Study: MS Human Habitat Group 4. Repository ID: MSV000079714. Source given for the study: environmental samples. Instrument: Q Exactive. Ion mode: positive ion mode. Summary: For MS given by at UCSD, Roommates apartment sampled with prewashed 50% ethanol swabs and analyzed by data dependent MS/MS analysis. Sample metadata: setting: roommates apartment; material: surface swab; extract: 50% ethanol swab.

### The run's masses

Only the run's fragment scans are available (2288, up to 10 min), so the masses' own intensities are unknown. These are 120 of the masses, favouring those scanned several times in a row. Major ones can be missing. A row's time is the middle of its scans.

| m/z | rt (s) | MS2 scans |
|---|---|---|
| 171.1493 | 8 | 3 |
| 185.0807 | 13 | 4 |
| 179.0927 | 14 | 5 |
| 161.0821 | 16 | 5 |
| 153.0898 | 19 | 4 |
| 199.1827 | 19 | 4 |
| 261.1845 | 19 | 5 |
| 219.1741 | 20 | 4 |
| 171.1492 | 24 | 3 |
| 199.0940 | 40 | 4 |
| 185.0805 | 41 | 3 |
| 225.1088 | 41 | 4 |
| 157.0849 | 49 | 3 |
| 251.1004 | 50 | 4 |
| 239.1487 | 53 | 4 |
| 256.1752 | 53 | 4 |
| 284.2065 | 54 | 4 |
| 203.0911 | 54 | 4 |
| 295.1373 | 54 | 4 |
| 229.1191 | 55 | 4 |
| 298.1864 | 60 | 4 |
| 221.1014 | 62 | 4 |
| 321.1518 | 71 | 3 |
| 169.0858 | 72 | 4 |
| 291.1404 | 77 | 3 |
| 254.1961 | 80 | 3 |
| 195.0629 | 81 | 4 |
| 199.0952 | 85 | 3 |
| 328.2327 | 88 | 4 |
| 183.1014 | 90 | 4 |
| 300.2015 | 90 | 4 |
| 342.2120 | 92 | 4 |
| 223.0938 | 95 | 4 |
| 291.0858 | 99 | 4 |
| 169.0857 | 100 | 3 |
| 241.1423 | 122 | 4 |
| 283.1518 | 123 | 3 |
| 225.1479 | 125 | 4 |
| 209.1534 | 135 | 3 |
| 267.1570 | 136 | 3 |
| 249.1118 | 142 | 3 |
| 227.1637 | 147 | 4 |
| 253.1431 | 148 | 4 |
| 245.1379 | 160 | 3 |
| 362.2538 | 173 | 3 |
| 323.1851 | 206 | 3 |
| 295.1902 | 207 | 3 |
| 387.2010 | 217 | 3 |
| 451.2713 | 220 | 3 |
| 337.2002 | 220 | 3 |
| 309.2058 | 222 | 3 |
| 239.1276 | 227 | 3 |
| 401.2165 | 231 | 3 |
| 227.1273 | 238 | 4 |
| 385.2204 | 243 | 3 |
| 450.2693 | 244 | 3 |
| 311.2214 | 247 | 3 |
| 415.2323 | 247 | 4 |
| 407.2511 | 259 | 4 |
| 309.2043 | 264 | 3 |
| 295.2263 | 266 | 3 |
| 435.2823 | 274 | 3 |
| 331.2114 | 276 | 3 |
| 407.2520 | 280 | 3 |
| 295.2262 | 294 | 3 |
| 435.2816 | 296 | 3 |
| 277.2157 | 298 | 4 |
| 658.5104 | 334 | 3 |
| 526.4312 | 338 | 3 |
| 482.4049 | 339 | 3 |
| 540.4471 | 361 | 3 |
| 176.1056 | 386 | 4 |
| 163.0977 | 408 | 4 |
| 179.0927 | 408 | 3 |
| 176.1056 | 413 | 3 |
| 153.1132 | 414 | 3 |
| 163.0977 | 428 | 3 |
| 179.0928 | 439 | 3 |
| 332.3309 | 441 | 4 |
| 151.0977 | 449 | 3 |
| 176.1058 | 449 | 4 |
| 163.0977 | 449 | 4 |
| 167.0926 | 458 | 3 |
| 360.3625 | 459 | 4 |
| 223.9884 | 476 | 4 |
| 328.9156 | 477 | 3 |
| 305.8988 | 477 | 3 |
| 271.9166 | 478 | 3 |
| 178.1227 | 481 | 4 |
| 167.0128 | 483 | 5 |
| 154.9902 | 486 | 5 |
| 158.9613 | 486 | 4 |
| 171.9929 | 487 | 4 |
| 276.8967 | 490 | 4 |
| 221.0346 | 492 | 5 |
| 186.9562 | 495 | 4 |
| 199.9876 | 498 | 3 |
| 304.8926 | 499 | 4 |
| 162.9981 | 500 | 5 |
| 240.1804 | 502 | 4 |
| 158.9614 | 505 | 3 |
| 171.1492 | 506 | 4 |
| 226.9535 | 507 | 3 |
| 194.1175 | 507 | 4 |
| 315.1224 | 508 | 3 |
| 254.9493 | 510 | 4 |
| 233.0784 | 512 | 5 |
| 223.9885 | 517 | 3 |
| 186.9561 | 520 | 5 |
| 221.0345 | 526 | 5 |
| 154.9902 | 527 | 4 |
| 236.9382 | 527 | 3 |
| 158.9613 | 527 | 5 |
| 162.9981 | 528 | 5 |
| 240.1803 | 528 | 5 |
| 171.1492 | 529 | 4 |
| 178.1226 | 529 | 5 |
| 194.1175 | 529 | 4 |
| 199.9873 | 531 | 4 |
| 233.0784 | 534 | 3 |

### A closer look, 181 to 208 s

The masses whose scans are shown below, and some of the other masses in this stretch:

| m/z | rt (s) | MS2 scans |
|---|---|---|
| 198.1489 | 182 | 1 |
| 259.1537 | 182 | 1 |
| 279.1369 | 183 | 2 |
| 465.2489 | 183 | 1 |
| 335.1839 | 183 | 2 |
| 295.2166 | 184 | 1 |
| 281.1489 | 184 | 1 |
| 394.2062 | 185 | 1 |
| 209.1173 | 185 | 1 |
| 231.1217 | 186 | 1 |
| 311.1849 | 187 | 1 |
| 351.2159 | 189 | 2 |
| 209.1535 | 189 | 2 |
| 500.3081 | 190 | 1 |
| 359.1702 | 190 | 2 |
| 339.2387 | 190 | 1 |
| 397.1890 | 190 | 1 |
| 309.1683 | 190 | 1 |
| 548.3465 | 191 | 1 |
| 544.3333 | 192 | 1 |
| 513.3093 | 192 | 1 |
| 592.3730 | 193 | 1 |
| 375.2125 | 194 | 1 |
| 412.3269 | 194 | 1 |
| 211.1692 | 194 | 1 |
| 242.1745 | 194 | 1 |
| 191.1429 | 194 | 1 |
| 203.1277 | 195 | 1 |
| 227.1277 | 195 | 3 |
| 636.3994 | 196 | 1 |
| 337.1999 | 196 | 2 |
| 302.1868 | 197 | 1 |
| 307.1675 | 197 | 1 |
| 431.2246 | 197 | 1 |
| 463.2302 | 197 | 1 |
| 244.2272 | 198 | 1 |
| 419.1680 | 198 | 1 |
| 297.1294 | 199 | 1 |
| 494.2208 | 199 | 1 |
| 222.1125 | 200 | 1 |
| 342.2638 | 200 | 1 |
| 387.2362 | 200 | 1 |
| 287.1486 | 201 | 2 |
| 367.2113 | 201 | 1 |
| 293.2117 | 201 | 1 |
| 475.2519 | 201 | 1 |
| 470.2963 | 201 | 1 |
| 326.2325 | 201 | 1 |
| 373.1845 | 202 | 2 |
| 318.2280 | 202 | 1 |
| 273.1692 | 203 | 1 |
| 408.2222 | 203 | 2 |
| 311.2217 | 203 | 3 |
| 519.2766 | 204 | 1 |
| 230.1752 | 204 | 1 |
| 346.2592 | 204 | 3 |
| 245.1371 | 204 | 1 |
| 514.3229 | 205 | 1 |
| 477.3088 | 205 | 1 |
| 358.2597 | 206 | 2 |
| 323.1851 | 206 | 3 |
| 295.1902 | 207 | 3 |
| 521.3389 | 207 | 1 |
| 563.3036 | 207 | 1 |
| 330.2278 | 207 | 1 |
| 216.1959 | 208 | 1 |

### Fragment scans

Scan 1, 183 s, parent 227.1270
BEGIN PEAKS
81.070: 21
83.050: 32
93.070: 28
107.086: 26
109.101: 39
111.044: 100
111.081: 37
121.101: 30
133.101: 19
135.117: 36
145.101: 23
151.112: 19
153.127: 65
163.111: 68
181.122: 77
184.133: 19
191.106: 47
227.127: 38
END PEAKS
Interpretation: C12H19O4+; most likely C12H18O4 as [M+H]+. No structure assigned. Confidence 0.82.
Assigned peaks: 227.127: C12H19O4+ (precursor) | 191.106: C12H15O2+ (loss of 2 H2O) | 181.122: C11H17O2+ (loss of CH2O2) | 163.111: C11H15O+ (loss of CH2O2 + H2O) | 153.127: C10H17O+ (loss of C2H2O3) | 151.112: C10H15O+ (loss of C2H4O3) | 145.101: C11H13+ | 135.117: C10H15+ (loss of C2H4O4) | 121.101: C9H13+ | 111.081: C7H11O+ | 111.044: C6H7O2+ | 109.101: C8H13+ | 107.086: C8H11+ | 93.070: C7H9+ | 83.050: C5H7O+ | 81.070: C6H9+

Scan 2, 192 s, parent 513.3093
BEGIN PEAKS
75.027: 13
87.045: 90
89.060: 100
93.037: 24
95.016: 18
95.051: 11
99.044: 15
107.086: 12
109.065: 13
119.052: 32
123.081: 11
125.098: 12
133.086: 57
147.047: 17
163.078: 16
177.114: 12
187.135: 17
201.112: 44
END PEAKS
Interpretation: By mass alone: 109.065 C7H9O+, 107.086 C8H11+, 99.044 C5H7O2+, 89.060 C4H9O2+, 87.045 C4H7O2+.

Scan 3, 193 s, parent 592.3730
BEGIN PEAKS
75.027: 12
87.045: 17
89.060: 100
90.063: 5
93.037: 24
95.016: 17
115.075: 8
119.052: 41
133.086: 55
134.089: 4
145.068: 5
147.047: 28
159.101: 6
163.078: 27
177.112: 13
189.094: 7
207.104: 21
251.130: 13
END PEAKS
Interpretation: By mass alone: 115.075 C6H11O2+, 89.060 C4H9O2+, 87.045 C4H7O2+.

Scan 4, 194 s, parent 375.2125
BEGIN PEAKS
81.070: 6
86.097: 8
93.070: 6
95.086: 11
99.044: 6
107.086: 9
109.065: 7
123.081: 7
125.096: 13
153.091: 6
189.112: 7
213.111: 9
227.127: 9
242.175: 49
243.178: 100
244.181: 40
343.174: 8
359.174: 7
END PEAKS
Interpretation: By mass alone: 109.065 C7H9O+, 107.086 C8H11+, 99.044 C5H7O2+, 95.086 C7H11+, 93.070 C7H9+, 86.097 C5H12N+, 81.070 C6H9+.

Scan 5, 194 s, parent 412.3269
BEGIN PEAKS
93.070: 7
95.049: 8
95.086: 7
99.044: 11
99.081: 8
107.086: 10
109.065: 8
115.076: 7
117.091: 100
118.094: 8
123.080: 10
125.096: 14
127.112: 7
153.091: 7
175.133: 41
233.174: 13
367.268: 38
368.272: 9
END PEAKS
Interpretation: Ion formula probably C20H46NO7+. Confidence 0.56.
Assigned peaks: 367.268: C18H39O7+ (loss of C2H7N) | 175.133: C9H19O3+ | 153.091: C9H13O2+ | 127.112: C8H15O+ | 117.091: C6H13O2+ | 115.076: C6H11O2+ | 109.065: C7H9O+ | 107.086: C8H11+ | 99.081: C6H11O+ | 99.044: C5H7O2+ | 95.086: C7H11+ | 95.049: C6H7O+ | 93.070: C7H9+
Chance of each structure for C20H42O7 [M+NH4]+: CCOCC(C)OCC(C)OCC(C)OCC(C)OCC(C)OCC(C)O (0.21) | CCOC(C)COC(C)COC(C)COC(C)COC(C)COC(C)CO (0.09) | something else (0.70)

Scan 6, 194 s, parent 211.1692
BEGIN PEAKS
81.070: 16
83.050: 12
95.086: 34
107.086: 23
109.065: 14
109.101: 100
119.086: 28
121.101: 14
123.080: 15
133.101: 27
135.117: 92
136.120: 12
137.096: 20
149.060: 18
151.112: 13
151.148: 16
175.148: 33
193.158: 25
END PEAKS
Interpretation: Composition C13H23O2+; not identified further. Confidence 1.00.
Assigned peaks: 193.158: C13H21O+ (loss of H2O) | 175.148: C13H19+ (loss of 2 H2O) | 151.148: C11H19+ (loss of C2H4O2) | 151.112: C10H15O+ (loss of C3H8O) | 137.096: C9H13O+ (loss of C4H10O) | 135.117: C10H15+ (loss of C3H8O2) | 121.101: C9H13+ (loss of C4H10O2) | 109.101: C8H13+ | 109.065: C7H9O+ | 107.086: C8H11+ | 95.086: C7H11+ | 83.050: C5H7O+ | 81.070: C6H9+

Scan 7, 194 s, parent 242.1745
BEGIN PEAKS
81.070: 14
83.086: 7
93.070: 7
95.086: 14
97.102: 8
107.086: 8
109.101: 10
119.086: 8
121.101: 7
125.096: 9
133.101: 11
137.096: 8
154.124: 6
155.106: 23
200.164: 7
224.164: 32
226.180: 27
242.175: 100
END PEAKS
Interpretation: Ion formula probably C13H24NO3+. Confidence 0.77.
Assigned peaks: 242.175: C13H24NO3+ (precursor) | 224.164: C13H22NO2+ (loss of H2O) | 200.164: C11H22NO2+ (loss of C2H2O) | 155.106: C9H15O2+ (loss of C4H9NO) | 137.096: C9H13O+ | 121.101: C9H13+ | 119.086: C9H11+ | 109.101: C8H13+ | 107.086: C8H11+ | 97.102: C7H13+ | 95.086: C7H11+ | 93.070: C7H9+ | 83.086: C6H11+ | 81.070: C6H9+

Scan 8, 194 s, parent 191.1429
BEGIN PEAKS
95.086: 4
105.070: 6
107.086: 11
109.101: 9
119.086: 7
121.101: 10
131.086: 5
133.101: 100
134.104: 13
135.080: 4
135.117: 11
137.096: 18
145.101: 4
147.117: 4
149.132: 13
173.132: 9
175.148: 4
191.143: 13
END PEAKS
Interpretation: Composition C13H19O+; not identified further. Confidence 1.00.
Assigned peaks: 191.143: C13H19O+ (precursor) | 173.132: C13H17+ (loss of H2O) | 149.132: C11H17+ (loss of C2H2O) | 137.096: C9H13O+ (loss of C4H6) | 135.117: C10H15+ (loss of C3H4O) | 135.080: C9H11O+ (loss of C4H8) | 131.086: C10H11+ (loss of C3H8O) | 121.101: C9H13+ (loss of C4H6O) | 119.086: C9H11+ (loss of C4H8O) | 109.101: C8H13+ (loss of C5H6O) | 107.086: C8H11+ (loss of C5H8O) | 105.070: C8H9+ (loss of C5H10O)

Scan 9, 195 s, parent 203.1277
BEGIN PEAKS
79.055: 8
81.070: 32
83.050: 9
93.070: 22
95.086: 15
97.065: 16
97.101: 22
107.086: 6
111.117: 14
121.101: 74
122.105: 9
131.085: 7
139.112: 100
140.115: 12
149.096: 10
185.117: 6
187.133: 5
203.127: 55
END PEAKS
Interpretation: C10H19O4+; most likely C10H18O4 as [M+H]+. No structure assigned. Confidence 0.98.
Assigned peaks: 203.127: C10H19O4+ (precursor) | 185.117: C10H17O3+ (loss of H2O) | 149.096: C10H13O+ (loss of 3 H2O) | 139.112: C9H15O+ (loss of CH2O2 + H2O) | 131.085: C10H11+ | 121.101: C9H13+ | 111.117: C8H15+ (loss of C2H4O4) | 107.086: C8H11+ | 97.101: C7H13+ | 97.065: C6H9O+ | 95.086: C7H11+ | 93.070: C7H9+ | 83.050: C5H7O+ | 81.070: C6H9+ | 79.055: C6H7+
Chance of each structure for C10H18O4 [M+H]+: Sebacic acid, O=C(O)CCCCCCCCC(=O)O (0.39) | something else (0.61)

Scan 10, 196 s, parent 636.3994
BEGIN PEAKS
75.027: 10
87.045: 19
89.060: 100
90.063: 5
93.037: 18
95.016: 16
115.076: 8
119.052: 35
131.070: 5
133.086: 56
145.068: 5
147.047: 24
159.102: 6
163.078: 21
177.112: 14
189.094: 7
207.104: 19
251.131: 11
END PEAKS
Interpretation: By mass alone: 159.102 C8H15O3+, 115.076 C6H11O2+, 89.060 C4H9O2+, 87.045 C4H7O2+.

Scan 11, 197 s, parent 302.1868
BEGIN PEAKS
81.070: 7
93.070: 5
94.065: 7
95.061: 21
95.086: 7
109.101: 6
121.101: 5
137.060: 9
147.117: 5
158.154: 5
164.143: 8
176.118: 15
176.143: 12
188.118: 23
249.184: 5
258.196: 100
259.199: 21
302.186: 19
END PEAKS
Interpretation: Ranked ion formulas (unconfirmed): C17H24N3O2+ 0.60. Top candidate: [M+H]+ of C17H23N3O2. If C17H24N3O2+: assigned product ions: 258.196 C16H24N3+, 188.118 C11H14N3+, 176.143 C12H18N+, 176.118 C10H14N3+, 164.143 C11H18N+, 158.154 C9H20NO+, 147.117 C11H15+, 137.060 C8H9O2+, 121.101 C9H13+, 109.101 C8H13+, 95.086 C7H11+, 95.061 C5H7N2+, 94.065 C6H8N+, 93.070 C7H9+, 81.070 C6H9+.

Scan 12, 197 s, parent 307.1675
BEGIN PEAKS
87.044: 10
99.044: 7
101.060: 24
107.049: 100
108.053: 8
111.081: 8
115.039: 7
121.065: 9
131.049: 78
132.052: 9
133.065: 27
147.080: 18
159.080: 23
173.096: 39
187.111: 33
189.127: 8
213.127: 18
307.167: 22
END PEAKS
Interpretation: Composition C21H23O2+; not identified further. Confidence 0.98.
Assigned peaks: 307.167: C21H23O2+ (precursor) | 213.127: C15H17O+ (loss of C6H6O) | 189.127: C13H17O+ | 187.111: C13H15O+ | 173.096: C12H13O+ | 159.080: C11H11O+ | 147.080: C10H11O+ | 133.065: C9H9O+ | 131.049: C9H7O+ | 121.065: C8H9O+ | 111.081: C7H11O+ | 107.049: C7H7O+ | 101.060: C5H9O2+ | 99.044: C5H7O2+ | 87.044: C4H7O2+

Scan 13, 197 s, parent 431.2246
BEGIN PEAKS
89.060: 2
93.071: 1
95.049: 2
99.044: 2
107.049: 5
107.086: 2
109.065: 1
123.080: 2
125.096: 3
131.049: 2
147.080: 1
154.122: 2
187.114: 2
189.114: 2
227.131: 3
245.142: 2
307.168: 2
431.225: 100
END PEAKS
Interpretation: By mass alone: 109.065 C7H9O+, 107.086 C8H11+, 107.049 C7H7O+, 99.044 C5H7O2+, 95.049 C6H7O+, 89.060 C4H9O2+.

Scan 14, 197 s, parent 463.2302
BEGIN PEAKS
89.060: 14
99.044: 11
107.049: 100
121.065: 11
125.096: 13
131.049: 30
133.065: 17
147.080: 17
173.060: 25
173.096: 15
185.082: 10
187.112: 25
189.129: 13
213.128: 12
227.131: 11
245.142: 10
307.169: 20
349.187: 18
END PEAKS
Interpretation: [M+H]+ of C25H34O8; a weak lead is OCC1OC(OC(CCCCc2ccc(O)cc2)CCc2ccc(O)cc2)C(O)C(O)C1O or something close to it. Confidence 0.66.
Assigned peaks: 349.187: C16H29O8+ | 213.128: C15H17O+ | 187.112: C13H15O+ | 173.096: C12H13O+ | 173.060: C11H9O2+ | 147.080: C10H11O+ | 133.065: C9H9O+ | 131.049: C9H7O+ | 121.065: C8H9O+ | 107.049: C7H7O+ | 99.044: C5H7O2+ | 89.060: C4H9O2+

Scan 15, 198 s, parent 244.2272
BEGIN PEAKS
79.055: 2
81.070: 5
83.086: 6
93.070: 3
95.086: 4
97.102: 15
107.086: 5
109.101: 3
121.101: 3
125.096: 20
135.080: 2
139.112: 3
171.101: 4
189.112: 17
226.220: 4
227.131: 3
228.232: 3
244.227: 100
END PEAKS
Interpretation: Composition C14H30NO2+; not identified further. Confidence 0.96.
Assigned peaks: 244.227: C14H30NO2+ (precursor) | 121.101: C9H13+ | 109.101: C8H13+ | 107.086: C8H11+ | 97.102: C7H13+ | 95.086: C7H11+ | 93.070: C7H9+ | 83.086: C6H11+ | 81.070: C6H9+ | 79.055: C6H7+

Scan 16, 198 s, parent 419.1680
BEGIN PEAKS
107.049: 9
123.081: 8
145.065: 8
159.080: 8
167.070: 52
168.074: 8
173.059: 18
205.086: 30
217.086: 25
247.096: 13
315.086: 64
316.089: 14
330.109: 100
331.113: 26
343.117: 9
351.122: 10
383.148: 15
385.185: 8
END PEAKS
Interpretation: [M+H]+ of C22H26O8; probably syringaresinol, COc1cc(C2OCC3C(c4cc(OC)c(O)c(OC)c4)OCC23)cc(OC)c1O or a near isomer. Confidence 0.78.
Assigned peaks: 383.148: C22H23O6+ (loss of 2 H2O) | 351.122: C21H19O5+ | 343.117: C19H19O6+ (loss of C3H8O2) | 330.109: C18H18O6+• | 315.086: C17H15O6+ | 247.096: C14H15O4+ | 217.086: C13H13O3+ | 205.086: C12H13O3+ | 173.059: C11H9O2+ | 167.070: C9H11O3+ | 159.080: C11H11O+ | 145.065: C10H9O+ | 107.049: C7H7O+
Chance of each structure for C22H26O8 [M+H]+: syringaresinol, COc1cc(C2OCC3C(c4cc(OC)c(O)c(OC)c4)OCC23)cc(OC)c1O (0.32) | something else (0.68)

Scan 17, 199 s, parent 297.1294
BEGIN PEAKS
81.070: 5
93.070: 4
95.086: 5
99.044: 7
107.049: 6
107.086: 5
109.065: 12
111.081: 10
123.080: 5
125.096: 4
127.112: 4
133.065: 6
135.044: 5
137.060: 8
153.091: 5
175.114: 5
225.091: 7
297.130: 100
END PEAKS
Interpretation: By mass alone: 127.112 C8H15O+, 111.081 C7H11O+, 109.065 C7H9O+, 107.086 C8H11+, 107.049 C7H7O+, 99.044 C5H7O2+, 95.086 C7H11+, 93.070 C7H9+, 81.070 C6H9+. Ranked ion formulas (unconfirmed): C10H21N2O8+ 0.13.

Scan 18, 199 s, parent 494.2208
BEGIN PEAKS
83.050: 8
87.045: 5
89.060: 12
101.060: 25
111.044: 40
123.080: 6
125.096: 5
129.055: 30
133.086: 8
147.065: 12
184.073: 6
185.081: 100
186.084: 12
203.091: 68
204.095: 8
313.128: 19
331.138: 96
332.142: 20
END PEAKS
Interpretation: Tentatively O=C(O)CCCCC(=O)OCC(COC(=O)CCCCC(=O)O)OC(=O)CCCCC(=O)O (C21H32O12, [M+NH4]+). Confidence 0.68.
Assigned peaks: 331.138: C15H23O8+ | 313.128: C15H21O7+ | 203.091: C9H15O5+ | 185.081: C9H13O4+ | 147.065: C6H11O4+ | 129.055: C6H9O3+ | 111.044: C6H7O2+ | 101.060: C5H9O2+ | 89.060: C4H9O2+ | 87.045: C4H7O2+ | 83.050: C5H7O+
Chance of each structure for C21H32O12 [M+NH4]+: O=C(O)CCCCC(=O)OCC(COC(=O)CCCCC(=O)O)OC(=O)CCCCC(=O)O (0.68) | something else (0.32)

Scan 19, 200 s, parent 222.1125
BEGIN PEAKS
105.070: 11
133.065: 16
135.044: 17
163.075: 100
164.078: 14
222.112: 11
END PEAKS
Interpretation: Composition C12H16NO3+; not identified further. Confidence 1.00. Likely class: Benzodioxoles.
Assigned peaks: 222.112: C12H16NO3+ (precursor) | 163.075: C10H11O2+ (loss of C2H5NO) | 135.044: C8H7O2+ (loss of C4H9NO) | 133.065: C9H9O+ (loss of C3H7NO2) | 105.070: C8H9+

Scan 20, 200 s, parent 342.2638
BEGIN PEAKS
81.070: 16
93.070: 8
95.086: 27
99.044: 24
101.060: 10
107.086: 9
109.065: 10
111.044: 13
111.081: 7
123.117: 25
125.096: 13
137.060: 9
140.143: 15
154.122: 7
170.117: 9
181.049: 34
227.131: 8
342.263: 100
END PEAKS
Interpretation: Ion formula probably C19H36NO4+. Confidence 0.58.
Assigned peaks: 342.263: C19H36NO4+ (precursor) | 170.117: C9H16NO2+ | 154.122: C9H16NO+ | 140.143: C9H18N+ | 137.060: C8H9O2+ | 123.117: C9H15+ | 111.081: C7H11O+ | 111.044: C6H7O2+ | 109.065: C7H9O+ | 107.086: C8H11+ | 101.060: C5H9O2+ | 99.044: C5H7O2+ | 95.086: C7H11+ | 93.070: C7H9+ | 81.070: C6H9+

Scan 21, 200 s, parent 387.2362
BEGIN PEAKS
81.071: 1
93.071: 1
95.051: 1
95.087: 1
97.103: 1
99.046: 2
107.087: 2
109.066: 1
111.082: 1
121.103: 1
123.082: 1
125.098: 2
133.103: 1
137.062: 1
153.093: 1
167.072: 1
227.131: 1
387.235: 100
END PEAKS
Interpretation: Unassigned.

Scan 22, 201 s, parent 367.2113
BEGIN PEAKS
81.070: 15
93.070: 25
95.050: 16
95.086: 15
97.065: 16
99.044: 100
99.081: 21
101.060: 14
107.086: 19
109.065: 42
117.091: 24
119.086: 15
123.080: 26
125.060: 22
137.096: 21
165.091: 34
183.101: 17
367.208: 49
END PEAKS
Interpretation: Ion formula probably C20H31O6+. Confidence 0.67.
Assigned peaks: 367.208: C20H31O6+ (precursor) | 183.101: C10H15O3+ | 165.091: C10H13O2+ | 137.096: C9H13O+ | 125.060: C7H9O2+ | 119.086: C9H11+ | 117.091: C6H13O2+ | 109.065: C7H9O+ | 107.086: C8H11+ | 101.060: C5H9O2+ | 99.081: C6H11O+ | 99.044: C5H7O2+ | 97.065: C6H9O+ | 95.086: C7H11+ | 95.050: C6H7O+ | 93.070: C7H9+ | 81.070: C6H9+

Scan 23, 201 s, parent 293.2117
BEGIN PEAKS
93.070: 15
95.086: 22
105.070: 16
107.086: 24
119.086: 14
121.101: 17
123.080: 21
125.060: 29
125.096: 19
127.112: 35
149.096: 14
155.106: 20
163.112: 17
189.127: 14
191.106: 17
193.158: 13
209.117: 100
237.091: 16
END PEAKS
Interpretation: Composition C18H29O3+; not identified further. Confidence 0.99.
Assigned peaks: 209.117: C12H17O3+ (loss of C6H12) | 193.158: C13H21O+ | 191.106: C12H15O2+ | 189.127: C13H17O+ | 163.112: C11H15O+ | 155.106: C9H15O2+ | 149.096: C10H13O+ | 127.112: C8H15O+ | 125.060: C7H9O2+ | 121.101: C9H13+ | 119.086: C9H11+ | 107.086: C8H11+ | 105.070: C8H9+ | 95.086: C7H11+ | 93.070: C7H9+

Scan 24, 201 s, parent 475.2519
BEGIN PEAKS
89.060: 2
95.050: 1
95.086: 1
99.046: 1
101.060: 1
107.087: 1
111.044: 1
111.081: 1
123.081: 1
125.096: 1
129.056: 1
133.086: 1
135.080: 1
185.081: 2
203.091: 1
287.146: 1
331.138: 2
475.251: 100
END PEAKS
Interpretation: C21H40NaO10+; most likely C21H40O10 as [M+Na]+. No structure assigned. This ion alone may not settle the call. Confidence 0.87.
Assigned peaks: 475.251: C21H40NaO10+ (precursor) | 331.138: C13H24NaO8+ | 203.091: C9H15O5+ | 185.081: C9H13O4+ | 135.080: C9H11O+ | 111.081: C7H11O+ | 111.044: C6H7O2+ | 101.060: C5H9O2+ | 95.086: C7H11+ | 95.050: C6H7O+ | 89.060: C4H9O2+

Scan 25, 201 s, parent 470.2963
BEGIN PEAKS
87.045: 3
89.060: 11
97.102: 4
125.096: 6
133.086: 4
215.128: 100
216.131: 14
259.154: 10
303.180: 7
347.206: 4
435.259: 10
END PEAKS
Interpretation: Appears at about the same time as scan 24, and the two masses fit one molecule, C21H40O10, as [M+Na]+ there and [M+NH4]+ here. So this ion is probably C21H44NO10+.
Assigned peaks: 435.259: C21H39O9+ (loss of H2O + NH3) | 215.128: C11H19O4+ | 89.060: C4H9O2+
Chance of each structure for C21H40O10 [M+NH4]+: O=C(O)CCCCCCCC(=O)OCCOCCOCCOCCOCCOCCO (in silico) (0.19) | something else (0.81)

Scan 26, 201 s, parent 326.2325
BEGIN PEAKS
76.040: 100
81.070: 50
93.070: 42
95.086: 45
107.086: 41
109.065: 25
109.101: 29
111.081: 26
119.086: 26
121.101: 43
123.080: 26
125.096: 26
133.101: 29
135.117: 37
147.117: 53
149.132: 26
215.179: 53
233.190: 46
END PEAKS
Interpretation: A weak lead: FA 16:2;O amide of glycine, C18H31NO4, [M+H]+. Confidence 0.69.
Assigned peaks: 233.190: C16H25O+ (loss of C2H7NO3) | 215.179: C16H23+ | 149.132: C11H17+ | 147.117: C11H15+ | 135.117: C10H15+ | 121.101: C9H13+ | 119.086: C9H11+ | 111.081: C7H11O+ | 109.101: C8H13+ | 109.065: C7H9O+ | 107.086: C8H11+ | 95.086: C7H11+ | 93.070: C7H9+ | 81.070: C6H9+ | 76.040: C2H6NO2+

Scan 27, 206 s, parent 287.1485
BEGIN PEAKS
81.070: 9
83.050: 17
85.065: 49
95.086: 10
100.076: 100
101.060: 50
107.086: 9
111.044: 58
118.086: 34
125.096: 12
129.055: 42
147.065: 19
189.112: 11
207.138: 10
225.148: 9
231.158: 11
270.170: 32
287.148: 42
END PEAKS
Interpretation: Ion formula probably C14H23O6+. Confidence 0.60.
Assigned peaks: 287.148: C14H23O6+ (precursor) | 231.158: C12H23O4+ (loss of C2O2) | 207.138: C13H19O2+ (loss of CH4O4) | 189.112: C9H17O4+ (loss of C5H6O2) | 147.065: C6H11O4+ | 129.055: C6H9O3+ | 111.044: C6H7O2+ | 107.086: C8H11+ | 101.060: C5H9O2+ | 95.086: C7H11+ | 85.065: C5H9O+ | 83.050: C5H7O+ | 81.070: C6H9+

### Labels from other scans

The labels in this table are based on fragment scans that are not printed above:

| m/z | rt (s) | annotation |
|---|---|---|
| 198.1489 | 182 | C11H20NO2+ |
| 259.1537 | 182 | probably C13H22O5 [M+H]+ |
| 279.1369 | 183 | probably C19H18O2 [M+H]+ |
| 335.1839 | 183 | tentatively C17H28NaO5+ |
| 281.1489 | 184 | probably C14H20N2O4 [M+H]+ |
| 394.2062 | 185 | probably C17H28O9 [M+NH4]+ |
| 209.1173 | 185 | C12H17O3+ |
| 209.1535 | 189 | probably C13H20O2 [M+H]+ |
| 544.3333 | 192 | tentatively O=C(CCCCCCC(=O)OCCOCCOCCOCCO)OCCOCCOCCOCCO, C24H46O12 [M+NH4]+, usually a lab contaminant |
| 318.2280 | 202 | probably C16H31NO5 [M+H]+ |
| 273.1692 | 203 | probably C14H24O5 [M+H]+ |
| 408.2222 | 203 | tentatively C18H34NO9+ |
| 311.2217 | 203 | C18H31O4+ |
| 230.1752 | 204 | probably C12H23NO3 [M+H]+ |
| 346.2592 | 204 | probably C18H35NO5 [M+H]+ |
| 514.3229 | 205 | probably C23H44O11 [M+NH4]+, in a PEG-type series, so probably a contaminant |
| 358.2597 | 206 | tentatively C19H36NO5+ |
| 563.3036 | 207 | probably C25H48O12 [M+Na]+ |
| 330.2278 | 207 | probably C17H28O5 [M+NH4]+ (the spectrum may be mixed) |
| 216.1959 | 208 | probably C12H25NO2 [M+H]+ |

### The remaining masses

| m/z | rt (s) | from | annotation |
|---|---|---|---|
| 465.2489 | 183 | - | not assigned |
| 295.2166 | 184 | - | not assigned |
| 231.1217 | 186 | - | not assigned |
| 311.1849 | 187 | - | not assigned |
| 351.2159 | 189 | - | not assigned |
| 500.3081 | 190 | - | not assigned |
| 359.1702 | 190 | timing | probably [M+H-H2O]+ of the molecule that gives 394.2062 (C17H28O9) |
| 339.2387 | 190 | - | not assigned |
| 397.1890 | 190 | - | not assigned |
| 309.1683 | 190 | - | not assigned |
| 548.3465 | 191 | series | likely a PEG-type polymer or detergent, one of a series 44.026 Da apart in neutral mass |
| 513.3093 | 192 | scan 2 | not assigned |
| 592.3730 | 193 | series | likely a PEG-type polymer or detergent, one of a series 44.026 Da apart in neutral mass |
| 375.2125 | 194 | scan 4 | not assigned |
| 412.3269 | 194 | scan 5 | tentatively C20H46NO7+ |
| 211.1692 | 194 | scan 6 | C13H23O2+ |
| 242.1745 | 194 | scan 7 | tentatively C13H24NO3+ |
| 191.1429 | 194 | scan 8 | C13H19O+ |
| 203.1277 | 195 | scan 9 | probably C10H18O4 [M+H]+ |
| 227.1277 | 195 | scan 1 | probably C12H18O4 [M+H]+ |
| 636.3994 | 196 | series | likely a PEG-type polymer or detergent, one of a series 44.026 Da apart in neutral mass |
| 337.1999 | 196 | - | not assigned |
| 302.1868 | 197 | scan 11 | not assigned |
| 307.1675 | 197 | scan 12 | C21H23O2+ |
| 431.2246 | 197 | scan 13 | not assigned |
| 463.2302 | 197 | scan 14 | tentatively OCC1OC(OC(CCCCc2ccc(O)cc2)CCc2ccc(O)cc2)C(O)C(O)C1O or an isomer, C25H34O8 [M+H]+ |
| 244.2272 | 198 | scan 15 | C14H30NO2+ |
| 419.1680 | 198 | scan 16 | likely syringaresinol or an isomer, C22H26O8 [M+H]+ |
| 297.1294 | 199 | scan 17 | not assigned |
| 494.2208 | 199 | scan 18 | tentatively O=C(O)CCCCC(=O)OCC(COC(=O)CCCCC(=O)O)OC(=O)CCCCC(=O)O, C21H32O12 [M+NH4]+, usually a lab contaminant |
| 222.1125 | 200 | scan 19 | C12H16NO3+ |
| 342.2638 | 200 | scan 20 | tentatively C19H36NO4+ |
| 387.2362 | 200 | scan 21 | not assigned |
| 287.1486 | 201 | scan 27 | tentatively C14H23O6+ |
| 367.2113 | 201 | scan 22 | tentatively C20H31O6+ |
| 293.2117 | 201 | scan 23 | C18H29O3+ |
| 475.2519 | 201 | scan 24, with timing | probably [M+Na]+ of the molecule that gives 470.2963 (C21H40O10), in a PEG-type series, so probably a contaminant |
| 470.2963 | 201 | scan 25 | probably C21H40O10 [M+NH4]+, in a PEG-type series, so probably a contaminant |
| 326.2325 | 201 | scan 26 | tentatively FA 16:2;O amide of glycine, C18H31NO4 [M+H]+ |
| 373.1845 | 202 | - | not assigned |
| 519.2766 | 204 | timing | probably [M+Na]+ of the molecule that gives 514.3229 (C23H44O11), in a PEG-type series, so probably a contaminant |
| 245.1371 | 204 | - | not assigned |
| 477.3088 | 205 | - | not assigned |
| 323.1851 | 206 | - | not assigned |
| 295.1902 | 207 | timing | probably [M+H-H2O]+ of the molecule that gives 330.2278 (C17H28O5) |
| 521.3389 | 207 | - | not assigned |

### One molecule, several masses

- At 185 s, 2 masses probably come from one molecule, C17H28O9: 394.2062 [M+NH4]+ and 359.1702 [M+H-H2O]+.
- At 201 s, 2 masses probably come from one molecule, C21H40O10, in a PEG-type series, so probably a contaminant: 470.2963 [M+NH4]+ and 475.2519 [M+Na]+.
- At 205 s, 2 masses probably come from one molecule, C23H44O11, in a PEG-type series, so probably a contaminant: 514.3229 [M+NH4]+ and 519.2766 [M+Na]+.
- At 207 s, 2 masses probably come from one molecule, C17H28O5: 330.2278 [M+NH4]+ and 295.1902 [M+H-H2O]+.